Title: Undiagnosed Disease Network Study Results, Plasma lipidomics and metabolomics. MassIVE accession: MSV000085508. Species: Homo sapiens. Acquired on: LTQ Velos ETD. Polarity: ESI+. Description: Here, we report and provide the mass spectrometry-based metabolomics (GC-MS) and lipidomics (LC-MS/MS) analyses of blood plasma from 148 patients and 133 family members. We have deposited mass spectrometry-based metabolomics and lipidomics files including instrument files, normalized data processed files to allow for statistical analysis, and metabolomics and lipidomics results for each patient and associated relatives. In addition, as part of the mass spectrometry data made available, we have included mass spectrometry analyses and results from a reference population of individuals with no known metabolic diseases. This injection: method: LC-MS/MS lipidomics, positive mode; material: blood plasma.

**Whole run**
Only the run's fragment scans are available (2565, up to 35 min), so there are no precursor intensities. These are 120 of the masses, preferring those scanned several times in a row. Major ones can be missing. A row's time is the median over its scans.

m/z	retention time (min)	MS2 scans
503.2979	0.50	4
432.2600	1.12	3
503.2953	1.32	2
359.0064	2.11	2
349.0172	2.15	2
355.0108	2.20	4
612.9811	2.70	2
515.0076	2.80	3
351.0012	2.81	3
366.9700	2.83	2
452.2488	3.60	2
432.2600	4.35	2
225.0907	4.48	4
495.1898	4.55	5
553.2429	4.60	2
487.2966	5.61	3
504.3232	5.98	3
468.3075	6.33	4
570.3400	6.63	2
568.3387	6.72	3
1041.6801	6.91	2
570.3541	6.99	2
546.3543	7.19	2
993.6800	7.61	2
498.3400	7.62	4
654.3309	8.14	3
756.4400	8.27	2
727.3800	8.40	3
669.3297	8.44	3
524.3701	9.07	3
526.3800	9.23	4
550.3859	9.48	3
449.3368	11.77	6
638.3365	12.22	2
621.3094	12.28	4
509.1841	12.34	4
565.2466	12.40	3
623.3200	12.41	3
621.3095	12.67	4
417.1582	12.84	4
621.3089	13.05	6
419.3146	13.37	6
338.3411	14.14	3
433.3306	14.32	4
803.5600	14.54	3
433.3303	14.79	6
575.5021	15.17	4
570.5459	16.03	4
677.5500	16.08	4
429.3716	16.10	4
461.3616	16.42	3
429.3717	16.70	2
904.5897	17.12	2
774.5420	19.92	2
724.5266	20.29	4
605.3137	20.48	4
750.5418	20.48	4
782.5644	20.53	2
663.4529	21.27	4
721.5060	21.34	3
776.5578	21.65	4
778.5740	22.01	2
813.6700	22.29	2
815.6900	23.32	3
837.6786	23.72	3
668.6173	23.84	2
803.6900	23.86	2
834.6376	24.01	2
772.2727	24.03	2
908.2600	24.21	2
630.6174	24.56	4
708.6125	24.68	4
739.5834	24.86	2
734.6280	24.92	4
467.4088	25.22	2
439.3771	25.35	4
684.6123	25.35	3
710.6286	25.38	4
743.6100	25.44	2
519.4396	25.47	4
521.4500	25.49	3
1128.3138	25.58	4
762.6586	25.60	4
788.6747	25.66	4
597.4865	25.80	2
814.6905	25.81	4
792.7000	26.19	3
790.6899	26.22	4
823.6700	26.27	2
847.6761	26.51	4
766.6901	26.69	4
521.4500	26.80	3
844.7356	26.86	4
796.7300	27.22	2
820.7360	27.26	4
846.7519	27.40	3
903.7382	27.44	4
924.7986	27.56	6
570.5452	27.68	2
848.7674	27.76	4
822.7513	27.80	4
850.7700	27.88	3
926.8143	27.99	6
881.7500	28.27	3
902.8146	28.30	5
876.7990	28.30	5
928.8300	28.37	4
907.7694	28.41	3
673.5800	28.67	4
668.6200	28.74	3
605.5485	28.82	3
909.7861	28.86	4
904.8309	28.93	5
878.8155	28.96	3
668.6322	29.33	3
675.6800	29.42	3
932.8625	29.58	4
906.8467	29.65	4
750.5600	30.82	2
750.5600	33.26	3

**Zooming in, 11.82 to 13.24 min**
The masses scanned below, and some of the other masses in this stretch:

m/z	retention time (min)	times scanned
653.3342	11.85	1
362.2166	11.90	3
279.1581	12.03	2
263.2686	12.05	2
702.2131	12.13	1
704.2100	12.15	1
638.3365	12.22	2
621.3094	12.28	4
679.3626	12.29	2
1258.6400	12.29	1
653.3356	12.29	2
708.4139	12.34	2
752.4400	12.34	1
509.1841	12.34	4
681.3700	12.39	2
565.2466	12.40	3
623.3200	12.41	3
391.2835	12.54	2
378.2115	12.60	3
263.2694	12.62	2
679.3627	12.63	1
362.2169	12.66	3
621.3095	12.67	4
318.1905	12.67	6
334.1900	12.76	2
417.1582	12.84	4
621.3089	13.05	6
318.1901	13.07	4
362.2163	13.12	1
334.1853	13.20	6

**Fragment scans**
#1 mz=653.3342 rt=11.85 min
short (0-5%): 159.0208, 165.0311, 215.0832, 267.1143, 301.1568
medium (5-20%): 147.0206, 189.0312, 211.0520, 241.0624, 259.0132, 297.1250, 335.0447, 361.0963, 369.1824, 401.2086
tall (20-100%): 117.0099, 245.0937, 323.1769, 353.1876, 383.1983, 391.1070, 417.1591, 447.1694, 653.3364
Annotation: Ion formula probably C34H55O8P2+.
Peak assignments: 653.3364 = C34H55O8P2+ (precursor); 447.1694 = C20H33O7P2+; 417.1591 = C19H31O6P2+; 391.1070 = C16H25O7P2+; 383.1983 = C20H32O5P+; 369.1824 = C19H30O5P+; 361.0963 = C15H23O6P2+; 353.1876 = C19H30O4P+; 335.0447 = C12H17O7P2+; 323.1769 = C18H28O3P+; 297.1250 = C15H22O4P+; 259.0132 = C6H13O7P2+; 245.0937 = C11H18O4P+; 241.0624 = C11H14O4P+; 211.0520 = C10H12O3P+; 189.0312 = C7H10O4P+; 159.0208 = C6H8O3P+; 147.0206 = C5H8O3P+

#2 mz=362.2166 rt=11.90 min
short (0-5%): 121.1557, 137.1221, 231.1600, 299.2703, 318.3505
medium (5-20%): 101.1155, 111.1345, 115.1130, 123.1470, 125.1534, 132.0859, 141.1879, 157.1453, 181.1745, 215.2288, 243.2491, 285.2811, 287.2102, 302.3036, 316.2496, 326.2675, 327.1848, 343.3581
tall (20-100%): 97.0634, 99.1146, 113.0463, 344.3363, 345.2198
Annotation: Composition C17H32NO7+; not identified further. A better scan would help confirm this.

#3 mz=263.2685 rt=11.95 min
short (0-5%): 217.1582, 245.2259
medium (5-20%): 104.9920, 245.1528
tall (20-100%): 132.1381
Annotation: Ion formula probably C14H35N2O2+.
Peak assignments: 132.1381 = C7H18NO+

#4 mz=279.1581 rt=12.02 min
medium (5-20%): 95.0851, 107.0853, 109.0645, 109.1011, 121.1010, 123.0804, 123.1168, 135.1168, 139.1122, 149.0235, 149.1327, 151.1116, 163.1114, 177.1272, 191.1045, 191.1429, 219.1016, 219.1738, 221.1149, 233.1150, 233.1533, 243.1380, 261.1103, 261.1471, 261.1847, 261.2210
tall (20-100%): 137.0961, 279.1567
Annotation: Likely formula C16H22O4 ([M+H]+, ion C16H23O4+).
Peak assignments: 279.1567 = C16H23O4+ (precursor); 261.1471 = C16H21O3+; 243.1380 = C16H19O2+; 233.1533 = C15H21O2+; 219.1016 = C13H15O3+; 191.1429 = C13H19O+; 177.1272 = C12H17O+; 163.1114 = C11H15O+; 151.1116 = C10H15O+; 149.1327 = C11H17+; 149.0235 = C8H5O3+; 139.1122 = C9H15O+; 137.0961 = C9H13O+; 135.1168 = C10H15+; 123.1168 = C9H15+; 123.0804 = C8H11O+; 121.1010 = C9H13+; 109.1011 = C8H13+; 109.0645 = C7H9O+; 107.0853 = C8H11+; 95.0851 = C7H11+
Chance of each structure for C16H22O4 [M+H]+: 0.10 Dibutyl phthalate, CCCCOC(=O)c1ccccc1C(=O)OCCCC; 0.90 none of these

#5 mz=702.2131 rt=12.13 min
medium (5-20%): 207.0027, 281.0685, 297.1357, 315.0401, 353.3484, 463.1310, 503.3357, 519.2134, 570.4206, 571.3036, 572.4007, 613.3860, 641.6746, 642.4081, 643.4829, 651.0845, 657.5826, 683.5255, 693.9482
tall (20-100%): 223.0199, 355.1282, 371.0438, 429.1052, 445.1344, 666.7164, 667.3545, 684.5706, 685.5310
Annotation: Likely siloxane background ion. A better scan would help confirm this.

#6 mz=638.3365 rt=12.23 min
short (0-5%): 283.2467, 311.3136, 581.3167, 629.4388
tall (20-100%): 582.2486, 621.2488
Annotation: Ion formula probably C33H54NO7P2+. This ion alone may not settle the call. Some main peaks are unassigned, so the spectrum may be mixed.

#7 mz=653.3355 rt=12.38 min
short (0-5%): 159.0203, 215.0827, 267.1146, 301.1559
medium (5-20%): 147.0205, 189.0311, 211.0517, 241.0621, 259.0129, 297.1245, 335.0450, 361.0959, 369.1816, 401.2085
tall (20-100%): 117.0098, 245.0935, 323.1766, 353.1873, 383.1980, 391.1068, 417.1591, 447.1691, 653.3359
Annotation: Ion formula probably C34H55O8P2+.
Peak assignments: 653.3359 = C34H55O8P2+ (precursor); 447.1691 = C20H33O7P2+; 417.1591 = C19H31O6P2+; 391.1068 = C16H25O7P2+; 383.1980 = C20H32O5P+; 369.1816 = C19H30O5P+; 361.0959 = C15H23O6P2+; 353.1873 = C19H30O4P+; 323.1766 = C18H28O3P+; 297.1245 = C15H22O4P+; 259.0129 = C6H13O7P2+; 245.0935 = C11H18O4P+; 241.0621 = C11H14O4P+; 211.0517 = C10H12O3P+; 189.0311 = C7H10O4P+; 159.0203 = C6H8O3P+; 147.0205 = C5H8O3P+

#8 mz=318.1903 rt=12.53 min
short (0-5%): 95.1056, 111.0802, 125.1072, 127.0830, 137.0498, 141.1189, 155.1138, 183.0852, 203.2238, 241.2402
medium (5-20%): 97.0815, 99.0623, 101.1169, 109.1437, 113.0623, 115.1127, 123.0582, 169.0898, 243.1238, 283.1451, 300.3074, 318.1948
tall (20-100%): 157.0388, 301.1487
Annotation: Composition C15H28NO6+; not identified further. A better scan would help confirm this. Some main peaks are unassigned, so the spectrum may be mixed.

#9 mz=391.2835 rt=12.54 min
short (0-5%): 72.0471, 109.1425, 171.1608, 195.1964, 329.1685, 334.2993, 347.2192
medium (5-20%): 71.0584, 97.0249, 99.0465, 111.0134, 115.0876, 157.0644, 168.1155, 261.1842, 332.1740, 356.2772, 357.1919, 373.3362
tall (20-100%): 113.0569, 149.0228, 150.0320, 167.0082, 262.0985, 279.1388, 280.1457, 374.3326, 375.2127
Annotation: Ion formula probably C24H39O4+. Some main peaks are unassigned, so the spectrum may be mixed.

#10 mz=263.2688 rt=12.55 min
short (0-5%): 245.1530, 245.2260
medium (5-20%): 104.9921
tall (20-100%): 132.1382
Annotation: Ion formula probably C14H35N2O2+.
Peak assignments: 132.1382 = C7H18NO+

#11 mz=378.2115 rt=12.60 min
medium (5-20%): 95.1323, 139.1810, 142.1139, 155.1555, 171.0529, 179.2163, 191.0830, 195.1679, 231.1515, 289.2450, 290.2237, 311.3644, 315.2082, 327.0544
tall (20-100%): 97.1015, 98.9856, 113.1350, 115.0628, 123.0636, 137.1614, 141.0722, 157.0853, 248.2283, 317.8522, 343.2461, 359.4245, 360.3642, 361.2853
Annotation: Ion formula probably C17H32NO8+. A better scan would help confirm this.

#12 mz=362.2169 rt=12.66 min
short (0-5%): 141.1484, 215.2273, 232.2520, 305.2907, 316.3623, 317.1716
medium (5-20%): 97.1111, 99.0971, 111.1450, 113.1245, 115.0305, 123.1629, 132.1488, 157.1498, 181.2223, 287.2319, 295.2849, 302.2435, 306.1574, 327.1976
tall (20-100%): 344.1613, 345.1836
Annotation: Ion formula probably C17H32NO7+. A better scan would help confirm this.

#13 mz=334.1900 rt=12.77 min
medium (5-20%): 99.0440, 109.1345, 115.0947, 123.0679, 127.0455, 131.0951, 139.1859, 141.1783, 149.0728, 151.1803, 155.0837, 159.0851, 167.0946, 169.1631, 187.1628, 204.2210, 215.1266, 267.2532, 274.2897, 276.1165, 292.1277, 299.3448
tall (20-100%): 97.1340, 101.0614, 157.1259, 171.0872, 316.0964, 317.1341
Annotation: Fragments with one fitting formula: 171.0872 C6H11N4O2+, 99.0440 C5H7O2+.

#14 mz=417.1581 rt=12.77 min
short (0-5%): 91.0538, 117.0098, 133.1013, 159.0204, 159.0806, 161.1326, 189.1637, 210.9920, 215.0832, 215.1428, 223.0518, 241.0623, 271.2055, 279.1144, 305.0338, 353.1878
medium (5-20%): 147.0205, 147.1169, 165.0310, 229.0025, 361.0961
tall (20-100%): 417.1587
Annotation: Likely formula C19H30O6P2 ([M+H]+, ion C19H31O6P2+).
Peak assignments: 417.1587 = C19H31O6P2+ (precursor); 361.0961 = C15H23O6P2+; 305.0338 = C11H15O6P2+; 279.1144 = C15H20O3P+; 229.0025 = C5H11O6P2+; 223.0518 = C11H12O3P+; 215.1428 = C15H19O+; 215.0832 = C10H16O3P+; 210.9920 = C5H9O5P2+; 189.1637 = C14H21+; 161.1326 = C12H17+; 159.0806 = C11H11O+; 159.0204 = C6H8O3P+; 147.1169 = C11H15+; 147.0205 = C5H8O3P+
Chance of each structure for C19H30O6P2 [M+H]+: 0.55 CC(C)(C)c1ccc(OP2OCC3(COP(O)OC3)CO2)c(C(C)(C)C)c1; 0.45 none of these

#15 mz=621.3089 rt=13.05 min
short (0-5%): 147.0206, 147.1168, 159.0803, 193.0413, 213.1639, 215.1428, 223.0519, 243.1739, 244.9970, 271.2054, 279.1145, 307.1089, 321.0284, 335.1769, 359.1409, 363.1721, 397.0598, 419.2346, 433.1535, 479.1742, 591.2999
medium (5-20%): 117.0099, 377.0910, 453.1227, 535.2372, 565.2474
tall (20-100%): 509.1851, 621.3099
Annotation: [M+H]+ of C33H50O7P2; best candidate, uncertain: CC(C)(C)c1ccc(OP2OCC3(CO2)COP(=O)(Oc2ccc(C(C)(C)C)cc2C(C)(C)C)OC3)c(C(C)(C)C)c1.
Peak assignments: 621.3099 = C33H51O7P2+ (precursor); 591.2999 = C32H49O6P2+; 565.2474 = C29H43O7P2+; 535.2372 = C28H41O6P2+; 509.1851 = C25H35O7P2+; 479.1742 = C24H33O6P2+; 453.1227 = C21H27O7P2+; 433.1535 = C19H31O7P2+; 397.0598 = C17H19O7P2+; 377.0910 = C15H23O7P2+; 363.1721 = C20H28O4P+; 359.1409 = C20H24O4P+; 335.1769 = C19H28O3P+; 321.0284 = C11H15O7P2+; 307.1089 = C16H20O4P+; 279.1145 = C15H20O3P+; 271.2054 = C19H27O+; 243.1739 = C17H23O+; 223.0519 = C11H12O3P+; 215.1428 = C15H19O+; 213.1639 = C16H21+; 159.0803 = C11H11O+; 147.1168 = C11H15+; 147.0206 = C5H8O3P+
Chance of each structure for C33H50O7P2 [M+H]+: 0.55 CC(C)(C)c1ccc(OP2OCC3(CO2)COP(=O)(Oc2ccc(C(C)(C)C)cc2C(C)(C)C)OC3)c(C(C)(C)C)c1; 0.45 none of these

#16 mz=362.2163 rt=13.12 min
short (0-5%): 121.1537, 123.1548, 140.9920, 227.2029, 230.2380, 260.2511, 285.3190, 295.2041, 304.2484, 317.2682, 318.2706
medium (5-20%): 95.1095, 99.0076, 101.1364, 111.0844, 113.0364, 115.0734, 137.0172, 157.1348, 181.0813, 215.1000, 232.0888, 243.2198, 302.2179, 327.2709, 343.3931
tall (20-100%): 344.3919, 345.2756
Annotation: Composition C17H32NO7+; not identified further. A better scan would help confirm this.

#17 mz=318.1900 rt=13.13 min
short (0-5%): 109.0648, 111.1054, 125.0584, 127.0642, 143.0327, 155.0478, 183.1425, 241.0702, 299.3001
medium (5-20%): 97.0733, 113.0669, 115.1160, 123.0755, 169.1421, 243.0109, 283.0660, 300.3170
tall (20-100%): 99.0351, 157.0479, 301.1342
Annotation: Composition C15H28NO6+; not identified further. A better scan would help confirm this. Some main peaks are unassigned, so the spectrum may be mixed.

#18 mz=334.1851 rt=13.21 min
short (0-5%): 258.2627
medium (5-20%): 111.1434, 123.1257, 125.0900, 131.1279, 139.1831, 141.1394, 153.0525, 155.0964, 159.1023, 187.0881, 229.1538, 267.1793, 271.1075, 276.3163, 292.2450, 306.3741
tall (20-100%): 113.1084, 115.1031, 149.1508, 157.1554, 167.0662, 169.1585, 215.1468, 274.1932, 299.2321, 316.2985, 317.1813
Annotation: Composition C15H28NO7+; not identified further. A better scan would help confirm this.

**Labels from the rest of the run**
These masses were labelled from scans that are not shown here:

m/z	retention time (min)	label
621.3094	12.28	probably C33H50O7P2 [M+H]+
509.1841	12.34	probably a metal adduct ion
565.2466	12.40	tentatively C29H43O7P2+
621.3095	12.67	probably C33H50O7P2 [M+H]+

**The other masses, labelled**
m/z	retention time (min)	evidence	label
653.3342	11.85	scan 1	tentatively C34H55O8P2+
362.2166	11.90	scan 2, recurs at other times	probably C17H32NO7+ (perhaps background, or a peak's tail)
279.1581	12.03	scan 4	probably C16H22O4 [M+H]+
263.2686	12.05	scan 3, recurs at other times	tentatively C14H35N2O2+ (perhaps background, or a peak's tail)
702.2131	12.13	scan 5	probably a siloxane background ion
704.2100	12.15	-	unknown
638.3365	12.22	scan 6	tentatively C33H54NO7P2+ (the spectrum may be mixed)
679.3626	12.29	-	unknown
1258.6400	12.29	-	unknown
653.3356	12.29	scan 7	tentatively C34H55O8P2+
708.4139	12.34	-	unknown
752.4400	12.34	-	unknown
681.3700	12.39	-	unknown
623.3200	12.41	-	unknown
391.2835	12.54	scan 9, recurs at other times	tentatively C24H39O4+ (the spectrum may be mixed) (perhaps background, or a peak's tail)
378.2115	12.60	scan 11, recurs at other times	tentatively C17H32NO8+ (perhaps background, or a peak's tail)
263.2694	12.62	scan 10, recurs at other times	tentatively C14H35N2O2+ (perhaps background, or a peak's tail)
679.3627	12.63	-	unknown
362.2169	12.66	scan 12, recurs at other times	tentatively C17H32NO7+ (perhaps background, or a peak's tail)
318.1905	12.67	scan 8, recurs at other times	probably C15H28NO6+ (the spectrum may be mixed) (perhaps background, or a peak's tail)
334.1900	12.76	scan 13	unknown
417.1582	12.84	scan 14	probably C19H30O6P2 [M+H]+
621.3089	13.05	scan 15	tentatively CC(C)(C)c1ccc(OP2OCC3(CO2)COP(=O)(Oc2ccc(C(C)(C)C)cc2C(C)(C)C)OC3)c(C(C)(C)C)c1, C33H50O7P2 [M+H]+, usually a lab contaminant
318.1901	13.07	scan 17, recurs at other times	probably C15H28NO6+ (the spectrum may be mixed) (perhaps background, or a peak's tail)
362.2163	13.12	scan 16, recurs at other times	probably C17H32NO7+ (perhaps background, or a peak's tail)
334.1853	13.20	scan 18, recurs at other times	probably C15H28NO7+ (perhaps background, or a peak's tail)